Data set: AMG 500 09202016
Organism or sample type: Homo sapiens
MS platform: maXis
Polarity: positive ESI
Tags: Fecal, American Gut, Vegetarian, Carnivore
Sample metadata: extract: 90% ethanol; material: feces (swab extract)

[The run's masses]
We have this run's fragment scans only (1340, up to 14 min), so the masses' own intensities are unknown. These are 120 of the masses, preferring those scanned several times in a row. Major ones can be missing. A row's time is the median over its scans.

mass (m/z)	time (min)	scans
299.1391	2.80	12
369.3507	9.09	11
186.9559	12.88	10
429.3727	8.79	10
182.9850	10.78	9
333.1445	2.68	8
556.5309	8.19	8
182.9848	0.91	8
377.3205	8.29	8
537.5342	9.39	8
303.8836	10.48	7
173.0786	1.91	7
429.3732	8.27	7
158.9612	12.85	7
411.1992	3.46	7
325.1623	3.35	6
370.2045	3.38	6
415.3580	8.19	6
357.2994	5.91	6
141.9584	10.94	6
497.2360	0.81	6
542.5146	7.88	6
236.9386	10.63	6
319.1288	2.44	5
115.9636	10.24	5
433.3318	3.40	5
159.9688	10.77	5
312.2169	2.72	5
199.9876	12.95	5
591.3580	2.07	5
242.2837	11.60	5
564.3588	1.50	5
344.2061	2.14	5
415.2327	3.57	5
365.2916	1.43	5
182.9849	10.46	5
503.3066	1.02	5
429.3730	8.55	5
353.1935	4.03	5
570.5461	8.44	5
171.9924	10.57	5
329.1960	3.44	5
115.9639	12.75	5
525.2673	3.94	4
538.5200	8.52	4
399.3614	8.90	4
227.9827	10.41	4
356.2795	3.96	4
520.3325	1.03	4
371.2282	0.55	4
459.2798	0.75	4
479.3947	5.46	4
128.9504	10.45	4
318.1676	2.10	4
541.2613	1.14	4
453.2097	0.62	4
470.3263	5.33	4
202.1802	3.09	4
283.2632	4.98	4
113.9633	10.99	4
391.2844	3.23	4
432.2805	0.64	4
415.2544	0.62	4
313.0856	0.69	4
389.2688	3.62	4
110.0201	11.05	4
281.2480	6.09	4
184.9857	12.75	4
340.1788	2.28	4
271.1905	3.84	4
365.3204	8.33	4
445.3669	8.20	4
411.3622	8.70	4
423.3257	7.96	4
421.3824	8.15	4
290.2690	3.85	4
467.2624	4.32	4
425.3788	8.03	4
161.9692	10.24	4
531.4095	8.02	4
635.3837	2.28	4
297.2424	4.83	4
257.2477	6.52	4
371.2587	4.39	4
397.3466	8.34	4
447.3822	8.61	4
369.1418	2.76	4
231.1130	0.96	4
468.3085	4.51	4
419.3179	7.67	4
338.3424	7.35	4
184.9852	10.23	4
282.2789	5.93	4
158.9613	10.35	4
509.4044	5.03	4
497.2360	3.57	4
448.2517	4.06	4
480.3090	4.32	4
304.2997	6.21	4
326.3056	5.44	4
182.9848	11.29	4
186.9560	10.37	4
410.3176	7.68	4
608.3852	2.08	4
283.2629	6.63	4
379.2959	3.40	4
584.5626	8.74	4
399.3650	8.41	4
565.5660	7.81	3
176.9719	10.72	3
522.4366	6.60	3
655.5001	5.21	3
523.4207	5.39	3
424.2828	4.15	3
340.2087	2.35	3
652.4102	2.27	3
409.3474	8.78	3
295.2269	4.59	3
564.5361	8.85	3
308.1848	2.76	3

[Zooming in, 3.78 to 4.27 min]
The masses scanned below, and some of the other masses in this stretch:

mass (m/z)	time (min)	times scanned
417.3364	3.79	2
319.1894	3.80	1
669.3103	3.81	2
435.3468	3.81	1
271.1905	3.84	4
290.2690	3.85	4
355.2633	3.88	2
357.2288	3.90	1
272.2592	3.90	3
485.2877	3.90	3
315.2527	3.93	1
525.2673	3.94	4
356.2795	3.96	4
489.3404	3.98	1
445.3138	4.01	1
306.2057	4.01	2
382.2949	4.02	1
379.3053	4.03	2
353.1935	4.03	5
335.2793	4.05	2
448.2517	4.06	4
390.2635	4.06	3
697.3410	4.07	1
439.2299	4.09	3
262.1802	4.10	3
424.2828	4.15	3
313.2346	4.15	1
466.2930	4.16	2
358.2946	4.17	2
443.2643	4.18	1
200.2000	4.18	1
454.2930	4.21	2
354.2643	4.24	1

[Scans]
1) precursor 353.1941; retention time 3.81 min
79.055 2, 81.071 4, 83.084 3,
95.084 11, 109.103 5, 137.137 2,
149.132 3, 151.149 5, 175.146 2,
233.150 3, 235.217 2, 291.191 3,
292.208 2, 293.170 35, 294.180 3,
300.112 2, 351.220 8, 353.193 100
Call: Tentative composition C17H30NaO6+. This scan alone may not settle the call.
Peak assignments:
  353.193 = C17H30NaO6+ precursor
  293.170 = C15H26NaO4+ (C2H4O2 lost)
  233.150 = C13H22NaO2+
  151.149 = C11H19+
  149.132 = C11H17+

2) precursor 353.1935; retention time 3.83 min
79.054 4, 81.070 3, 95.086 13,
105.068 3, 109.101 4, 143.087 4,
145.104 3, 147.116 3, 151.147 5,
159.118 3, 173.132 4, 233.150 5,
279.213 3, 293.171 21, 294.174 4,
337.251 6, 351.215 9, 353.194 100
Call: Tentative composition C17H30NaO6+.
Peak assignments:
  353.194 = C17H30NaO6+ precursor
  293.171 = C15H26NaO4+ (C2H4O2 lost)
  233.150 = C13H22NaO2+
  173.132 = C13H17+
  151.147 = C11H19+
  147.116 = C11H15+
  109.101 = C8H13+
  95.086 = C7H11+
  81.070 = C6H9+
  79.054 = C6H7+

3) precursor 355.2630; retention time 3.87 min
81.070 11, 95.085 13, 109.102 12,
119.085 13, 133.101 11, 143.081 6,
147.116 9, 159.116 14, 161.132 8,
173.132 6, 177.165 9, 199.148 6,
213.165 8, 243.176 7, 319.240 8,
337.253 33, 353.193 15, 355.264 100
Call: Composition C24H35O2+; not identified further.
Peak assignments:
  355.264 = C24H35O2+ precursor
  337.253 = C24H33O+ (H2O lost)
  319.240 = C24H31+ (2 H2O lost)
  199.148 = C15H19+
  173.132 = C13H17+
  161.132 = C12H17+
  159.116 = C12H15+
  147.116 = C11H15+
  133.101 = C10H13+
  119.085 = C9H11+
  95.085 = C7H11+
  81.070 = C6H9+

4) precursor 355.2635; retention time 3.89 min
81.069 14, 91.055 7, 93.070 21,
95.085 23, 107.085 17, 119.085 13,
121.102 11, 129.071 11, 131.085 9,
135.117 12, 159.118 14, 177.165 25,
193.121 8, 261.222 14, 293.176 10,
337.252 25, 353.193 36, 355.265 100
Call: Precursor loses H2O to 337.252. Low-mass fragments fit 135.117 C10H15+, 131.085 C10H11+, 119.085 C9H11+, 107.085 C8H11+, 95.085 C7H11+, 93.070 C7H9+, 81.069 C6H9+. Formula: undetermined. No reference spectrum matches.

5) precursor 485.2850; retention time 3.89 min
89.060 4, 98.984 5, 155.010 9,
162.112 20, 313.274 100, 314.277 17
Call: [M+H]+ of C22H45O9P. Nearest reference: LPG 16:0; the fit is partial. Branching and the place of the chain on the backbone are not determined. Belongs to lysophosphatidylglycerol.
Peak assignments:
  313.274 = C19H37O3+
  155.010 = C3H8O5P+

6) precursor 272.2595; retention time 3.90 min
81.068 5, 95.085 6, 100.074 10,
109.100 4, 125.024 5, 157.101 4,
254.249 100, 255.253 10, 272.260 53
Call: Precursor loses H2O to 254.249. Formula: undetermined. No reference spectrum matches.

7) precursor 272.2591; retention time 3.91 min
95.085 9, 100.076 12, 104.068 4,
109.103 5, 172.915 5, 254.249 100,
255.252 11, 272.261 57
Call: Precursor loses H2O to 254.249. Formula candidates: C16H34NO2+ 0.82. Top candidate: [M+H]+ of C16H33NO2. Assuming C16H34NO2+: fragments: 254.249 C16H32NO+, 100.076 C5H10NO+, 95.085 C7H11+. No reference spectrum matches.

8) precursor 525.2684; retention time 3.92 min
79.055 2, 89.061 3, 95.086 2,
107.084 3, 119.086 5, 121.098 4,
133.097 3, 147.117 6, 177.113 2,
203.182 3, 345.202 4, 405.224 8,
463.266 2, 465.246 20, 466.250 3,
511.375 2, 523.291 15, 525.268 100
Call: Tentative composition C25H42NaO10+. This scan alone may not settle the call.
Peak assignments:
  525.268 = C25H42NaO10+ precursor
  465.246 = C23H38NaO8+ (C2H4O2 lost)
  463.266 = C24H40NaO7+ (CH2O3 lost)
  405.224 = C21H34NaO6+
  345.202 = C19H30NaO4+
  147.117 = C11H15+
  95.086 = C7H11+

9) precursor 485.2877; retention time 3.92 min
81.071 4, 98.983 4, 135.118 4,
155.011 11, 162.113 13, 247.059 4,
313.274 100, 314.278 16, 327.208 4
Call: Tentatively the lipid LPG 16:0 (C22H45O9P, [M+H]+). This scan alone may not settle the call.
Peak assignments:
  313.274 = C19H37O3+
  98.983 = H4O4P+

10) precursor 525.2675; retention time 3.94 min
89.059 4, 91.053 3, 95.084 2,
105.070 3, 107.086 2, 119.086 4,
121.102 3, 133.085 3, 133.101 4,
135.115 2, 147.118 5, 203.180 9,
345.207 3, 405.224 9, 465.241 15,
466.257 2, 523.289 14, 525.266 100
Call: Tentative composition C25H42NaO10+. This scan alone may not settle the call.

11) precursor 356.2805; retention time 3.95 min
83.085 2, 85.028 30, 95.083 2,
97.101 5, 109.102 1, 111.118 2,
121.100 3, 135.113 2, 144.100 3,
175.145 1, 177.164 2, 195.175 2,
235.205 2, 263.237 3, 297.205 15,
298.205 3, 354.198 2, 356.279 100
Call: Composition C20H38NO4+; not identified further. Class: Fatty Acyls. This scan alone may not settle the call.
Peak assignments:
  356.279 = C20H38NO4+ precursor
  297.205 = C17H29O4+ (C3H9N lost)
  263.237 = C18H31O+ (C2H7NO3 lost)
  235.205 = C16H27O+
  121.100 = C9H13+
  97.101 = C7H13+
  85.028 = C4H5O2+
  83.085 = C6H11+

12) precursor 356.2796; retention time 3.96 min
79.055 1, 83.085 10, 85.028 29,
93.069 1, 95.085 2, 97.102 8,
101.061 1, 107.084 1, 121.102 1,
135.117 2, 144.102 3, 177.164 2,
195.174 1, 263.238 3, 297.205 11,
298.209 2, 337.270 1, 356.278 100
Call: Fragments are those of a acylcarnitine. Mass fits CAR 13:1, C20H37NO4, as [M+H]+. Double-bond position and branching are not determined.
Peak assignments:
  356.278 = C20H38NO4+ precursor
  297.205 = C17H29O4+ (C3H9N lost)
  195.174 = C13H23O+
  177.164 = C13H21+
  144.102 = C7H14NO2+
  135.117 = C10H15+
  121.102 = C9H13+
  97.102 = C7H13+
  95.085 = C7H11+
  93.069 = C7H9+
  85.028 = C4H5O2+
  83.085 = C6H11+
  79.055 = C6H7+

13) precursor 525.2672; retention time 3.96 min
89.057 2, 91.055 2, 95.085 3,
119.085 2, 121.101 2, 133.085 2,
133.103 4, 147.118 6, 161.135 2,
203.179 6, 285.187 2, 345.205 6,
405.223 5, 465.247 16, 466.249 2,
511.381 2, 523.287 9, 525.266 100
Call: Tentative composition C25H42NaO10+. This scan alone may not settle the call.
Peak assignments:
  525.266 = C25H42NaO10+ precursor
  405.223 = C21H34NaO6+
  203.179 = C15H23+
  133.085 = C6H13O3+
  121.101 = C9H13+
  119.085 = C9H11+
  95.085 = C7H11+
  91.055 = C7H7+

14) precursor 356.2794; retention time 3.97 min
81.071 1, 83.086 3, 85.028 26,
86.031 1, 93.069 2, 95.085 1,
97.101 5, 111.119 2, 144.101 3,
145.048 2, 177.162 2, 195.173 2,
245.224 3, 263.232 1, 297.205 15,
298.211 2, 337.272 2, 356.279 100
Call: Fragments are those of a acylcarnitine. Mass fits CAR 13:1, C20H37NO4, as [M+H]+.
Peak assignments:
  356.279 = C20H38NO4+ precursor
  297.205 = C17H29O4+ (C3H9N lost)
  195.173 = C13H23O+
  144.101 = C7H14NO2+
  97.101 = C7H13+
  95.085 = C7H11+
  93.069 = C7H9+
  85.028 = C4H5O2+
  83.086 = C6H11+
  81.071 = C6H9+

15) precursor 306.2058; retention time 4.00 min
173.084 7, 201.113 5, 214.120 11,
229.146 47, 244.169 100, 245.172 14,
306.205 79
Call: Likely formula C18H27NO3 ([M+H]+, ion C18H28NO3+).
Peak assignments:
  306.205 = C18H28NO3+ precursor
  244.169 = C16H22NO+ (C2H6O2 lost)
  229.146 = C15H19NO+•

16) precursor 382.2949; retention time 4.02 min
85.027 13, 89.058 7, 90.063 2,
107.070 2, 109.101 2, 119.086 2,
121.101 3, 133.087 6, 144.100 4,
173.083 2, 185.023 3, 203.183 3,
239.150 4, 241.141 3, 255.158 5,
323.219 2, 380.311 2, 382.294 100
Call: Tentative composition C22H40NO4+.

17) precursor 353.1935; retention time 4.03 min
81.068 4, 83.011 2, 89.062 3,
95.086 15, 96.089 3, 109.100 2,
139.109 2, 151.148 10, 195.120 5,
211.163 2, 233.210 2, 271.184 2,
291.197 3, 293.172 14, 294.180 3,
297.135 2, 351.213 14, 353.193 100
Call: Tentative composition C17H30NaO6+. This scan alone may not settle the call.
Peak assignments:
  353.193 = C17H30NaO6+ precursor
  293.172 = C15H26NaO4+ (C2H4O2 lost)
  233.210 = C13H29O3+
  151.148 = C11H19+
  139.109 = C7H16NaO+
  95.086 = C7H11+
  83.011 = C2H4NaO2+

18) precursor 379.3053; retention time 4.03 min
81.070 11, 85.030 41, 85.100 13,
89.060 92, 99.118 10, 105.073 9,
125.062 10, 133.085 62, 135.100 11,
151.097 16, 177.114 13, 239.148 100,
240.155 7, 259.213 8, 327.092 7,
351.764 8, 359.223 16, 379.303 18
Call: Likely formula C20H42O6 ([M+H]+, ion C20H43O6+). Class: Organooxygen compounds.
Peak assignments:
  379.303 = C20H43O6+ precursor
  239.148 = C10H23O6+
  151.097 = C6H15O4+
  133.085 = C6H13O3+
  89.060 = C4H9O2+
  85.100 = C6H13+
  81.070 = C6H9+
Candidates for C20H42O6 [M+H]+, with the chance of each:
  2-[2-[2-[2-(2-decoxyethoxy)ethoxy]ethoxy]ethoxy]ethanol, CCCCCCCCCCOCCOCCOCCOCCOCCO, p=39%
  CC(C)CCCCCCCOCCOCCOCCOCCOCCO, p=9%
  CCCCCCC(C)CCOCCOCCOCCOCCOCCO, p=7%
  CCCCCCCC(C)COCCOCCOCCOCCOCCO, p=4%
  CCCCCCC(CC)COCCOCCOCCOCCOCCO, p=4%
  other, p=37%

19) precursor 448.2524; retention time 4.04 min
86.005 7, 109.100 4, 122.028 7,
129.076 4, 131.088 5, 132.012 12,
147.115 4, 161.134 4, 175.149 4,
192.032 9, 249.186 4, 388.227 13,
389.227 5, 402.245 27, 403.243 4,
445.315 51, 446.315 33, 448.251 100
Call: Tentative composition C21H38NO9+. This spectrum alone may not be enough to confirm it.

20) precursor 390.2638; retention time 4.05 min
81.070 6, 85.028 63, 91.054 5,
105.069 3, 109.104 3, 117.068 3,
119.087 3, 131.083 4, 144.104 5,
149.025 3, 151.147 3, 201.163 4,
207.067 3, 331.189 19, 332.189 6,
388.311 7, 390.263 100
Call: Composition C23H36NO4+; not identified further. Class: Fatty Acyls.
Peak assignments:
  390.263 = C23H36NO4+ precursor
  331.189 = C20H27O4+ (C3H9N lost)
  201.163 = C15H21+
  151.147 = C11H19+
  105.069 = C8H9+
  91.054 = C7H7+
  85.028 = C4H5O2+
  81.070 = C6H9+

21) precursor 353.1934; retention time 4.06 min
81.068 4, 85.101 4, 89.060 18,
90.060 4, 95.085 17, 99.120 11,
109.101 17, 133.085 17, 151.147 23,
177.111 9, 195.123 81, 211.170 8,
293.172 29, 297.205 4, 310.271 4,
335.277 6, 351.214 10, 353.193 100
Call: Likely formula C17H30O6 ([M+Na]+, ion C17H30NaO6+).
Peak assignments:
  353.193 = C17H30NaO6+ precursor
  293.172 = C15H26NaO4+ (C2H4O2 lost)
  195.123 = C8H19O5+
  177.111 = C8H17O4+
  151.147 = C11H19+
  133.085 = C6H13O3+
  109.101 = C8H13+
  95.085 = C7H11+
  89.060 = C4H9O2+
  85.101 = C6H13+
Candidates for C17H30O6 [M+Na]+, with the chance of each:
  CCCCCCCCC(OC(C)=O)C(COC(C)=O)OC(C)=O (in silico), p=5%
  2,2-bis(acetyloxymethyl)nonyl acetate, CCCCCCCC(COC(C)=O)(COC(C)=O)COC(C)=O, p=5%
  other, p=90%

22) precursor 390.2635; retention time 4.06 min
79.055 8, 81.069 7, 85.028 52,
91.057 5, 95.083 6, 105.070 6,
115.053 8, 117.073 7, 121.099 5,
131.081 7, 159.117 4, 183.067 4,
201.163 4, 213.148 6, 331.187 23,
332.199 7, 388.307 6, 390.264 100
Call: Composition C23H36NO4+; not identified further. Class: Fatty Acyls.
Peak assignments:
  390.264 = C23H36NO4+ precursor
  332.199 = C20H28O4+•
  213.148 = C12H21O3+
  201.163 = C15H21+
  159.117 = C12H15+
  105.070 = C8H9+
  85.028 = C4H5O2+
  81.069 = C6H9+
  79.055 = C6H7+

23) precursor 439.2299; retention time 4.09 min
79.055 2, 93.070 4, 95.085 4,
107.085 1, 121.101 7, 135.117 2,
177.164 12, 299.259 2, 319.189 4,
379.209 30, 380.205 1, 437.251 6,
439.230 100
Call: Likely formula C21H36O8 ([M+Na]+, ion C21H36NaO8+). Class: Carboxylic acids and derivatives.
Peak assignments:
  439.230 = C21H36NaO8+ precursor
  379.209 = C19H32NaO6+ (C2H4O2 lost)
  319.189 = C19H27O4+
  177.164 = C13H21+
  135.117 = C10H15+
  121.101 = C9H13+
  107.085 = C8H11+
  95.085 = C7H11+
  93.070 = C7H9+
  79.055 = C6H7+

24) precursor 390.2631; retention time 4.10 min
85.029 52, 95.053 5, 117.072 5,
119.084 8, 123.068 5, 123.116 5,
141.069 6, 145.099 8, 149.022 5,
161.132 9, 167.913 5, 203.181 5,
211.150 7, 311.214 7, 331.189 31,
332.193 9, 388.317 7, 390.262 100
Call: Composition C23H36NO4+; not identified further.
Peak assignments:
  390.262 = C23H36NO4+ precursor
  331.189 = C20H27O4+ (C3H9N lost)
  161.132 = C12H17+
  149.022 = C8H5O3+
  123.116 = C9H15+
  119.084 = C9H11+
  85.029 = C4H5O2+

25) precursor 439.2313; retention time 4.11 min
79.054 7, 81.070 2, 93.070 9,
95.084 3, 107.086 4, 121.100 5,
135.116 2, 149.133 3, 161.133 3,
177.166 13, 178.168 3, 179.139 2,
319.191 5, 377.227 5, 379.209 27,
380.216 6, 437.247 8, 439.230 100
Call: Likely formula C21H36O8 ([M+Na]+, ion C21H36NaO8+).
Peak assignments:
  439.230 = C21H36NaO8+ precursor
  379.209 = C19H32NaO6+ (C2H4O2 lost)
  377.227 = C20H34NaO5+ (CH2O3 lost)
  319.191 = C19H27O4+
  161.133 = C12H17+
  135.116 = C10H15+
  121.100 = C9H13+
  107.086 = C8H11+
  93.070 = C7H9+
  81.070 = C6H9+
  79.054 = C6H7+

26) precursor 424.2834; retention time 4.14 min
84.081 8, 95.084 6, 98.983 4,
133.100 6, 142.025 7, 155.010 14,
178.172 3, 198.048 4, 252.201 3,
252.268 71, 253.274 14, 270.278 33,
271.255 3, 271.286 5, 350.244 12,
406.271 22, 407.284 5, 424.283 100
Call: Likely formula C20H42NO6P ([M+H]+, ion C20H43NO6P+).
Peak assignments:
  424.283 = C20H43NO6P+ precursor
  406.271 = C20H41NO5P+ (H2O lost)
  350.244 = C17H37NO4P+ (C3H6O2 lost)
  270.278 = C17H36NO+
  252.268 = C17H34N+
  155.010 = C3H8O5P+
  142.025 = C2H9NO4P+
  98.983 = H4O4P+
  95.084 = C7H11+
  84.081 = C5H10N+

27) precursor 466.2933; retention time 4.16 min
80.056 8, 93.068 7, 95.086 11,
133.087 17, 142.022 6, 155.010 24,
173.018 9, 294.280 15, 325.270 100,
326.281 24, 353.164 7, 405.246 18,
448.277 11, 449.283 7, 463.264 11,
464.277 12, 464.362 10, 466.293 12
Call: Lipid: LPE 17:1 (C22H44NO7P, [M+H]+). Double-bond position and branching are not determined.
Peak assignments:
  466.293 = C22H45NO7P+ precursor
  155.010 = C3H8O5P+
  133.087 = C9H11N+•

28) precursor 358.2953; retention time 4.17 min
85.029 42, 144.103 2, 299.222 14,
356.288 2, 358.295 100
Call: Fragments are those of a acylcarnitine. Mass fits CAR 13:0, C20H39NO4, as [M+H]+. Branching and the place of the chain on the backbone are not determined.
Peak assignments:
  299.222 = C17H31O4+ (C3H9N lost)
  85.029 = C4H5O2+

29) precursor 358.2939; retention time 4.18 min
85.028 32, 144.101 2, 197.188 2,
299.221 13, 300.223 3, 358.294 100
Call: Level 3: CAR 13:0 | C20H39NO4 | [M+H]+. Branching and the place of the chain on the backbone are not determined.
Peak assignments:
  358.294 = C20H40NO4+ precursor
  299.221 = C17H31O4+ (C3H9N lost)
  144.101 = C7H14NO2+
  85.028 = C4H5O2+

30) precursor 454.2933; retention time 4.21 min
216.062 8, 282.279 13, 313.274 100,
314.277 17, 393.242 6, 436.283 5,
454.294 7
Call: Level 3: LPE 16:0 | C21H44NO7P | [M+H]+.
Peak assignments:
  454.294 = C21H45NO7P+ precursor
  436.283 = C21H43NO6P+ (H2O lost)
  313.274 = C19H37O3+
  282.279 = C18H36NO+
  216.062 = C5H15NO6P+

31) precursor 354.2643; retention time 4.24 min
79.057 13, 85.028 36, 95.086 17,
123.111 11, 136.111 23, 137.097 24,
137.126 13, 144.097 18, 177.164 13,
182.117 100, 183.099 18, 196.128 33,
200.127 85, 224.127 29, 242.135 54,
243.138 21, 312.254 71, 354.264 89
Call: Composition C20H36NO4+; not identified further.
Peak assignments:
  354.264 = C20H36NO4+ precursor
  312.254 = C18H34NO3+ (C2H2O lost)
  224.127 = C12H18NO3+
  200.127 = C10H18NO3+
  182.117 = C10H16NO2+
  137.097 = C9H13O+
  136.111 = C9H14N+
  95.086 = C7H11+
  85.028 = C4H5O2+

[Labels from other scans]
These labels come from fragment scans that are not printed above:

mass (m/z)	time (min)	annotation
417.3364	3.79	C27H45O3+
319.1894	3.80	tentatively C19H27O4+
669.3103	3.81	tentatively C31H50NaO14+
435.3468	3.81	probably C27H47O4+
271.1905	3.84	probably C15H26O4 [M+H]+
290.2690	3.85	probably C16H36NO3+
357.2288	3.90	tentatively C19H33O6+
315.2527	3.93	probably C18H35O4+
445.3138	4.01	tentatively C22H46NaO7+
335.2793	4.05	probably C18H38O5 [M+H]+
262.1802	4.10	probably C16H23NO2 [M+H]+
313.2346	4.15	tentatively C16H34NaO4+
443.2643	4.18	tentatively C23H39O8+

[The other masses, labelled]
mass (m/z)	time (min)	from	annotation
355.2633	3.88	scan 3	C24H35O2+
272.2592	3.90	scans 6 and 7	unassigned
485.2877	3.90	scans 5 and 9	tentatively LPG 16:0 or an isomer, C22H45O9P [M+H]+
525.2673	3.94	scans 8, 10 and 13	tentatively C25H42NaO10+
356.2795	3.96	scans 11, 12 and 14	CAR 13:1, C20H37NO4 [M+H]+
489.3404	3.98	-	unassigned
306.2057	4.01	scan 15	probably C18H27NO3 [M+H]+
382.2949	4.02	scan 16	tentatively C22H40NO4+
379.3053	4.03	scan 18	probably C20H42O6 [M+H]+
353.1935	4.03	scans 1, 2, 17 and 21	probably C17H30O6 [M+Na]+
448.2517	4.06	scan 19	tentatively C21H38NO9+
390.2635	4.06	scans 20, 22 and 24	C23H36NO4+
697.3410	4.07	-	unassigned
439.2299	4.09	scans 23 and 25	probably C21H36O8 [M+Na]+
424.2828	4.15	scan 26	probably C20H42NO6P [M+H]+
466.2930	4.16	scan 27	LPE 17:1, C22H44NO7P [M+H]+
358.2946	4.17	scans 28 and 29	CAR 13:0, C20H39NO4 [M+H]+
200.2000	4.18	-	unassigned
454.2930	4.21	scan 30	LPE 16:0, C21H44NO7P [M+H]+
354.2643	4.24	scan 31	C20H36NO4+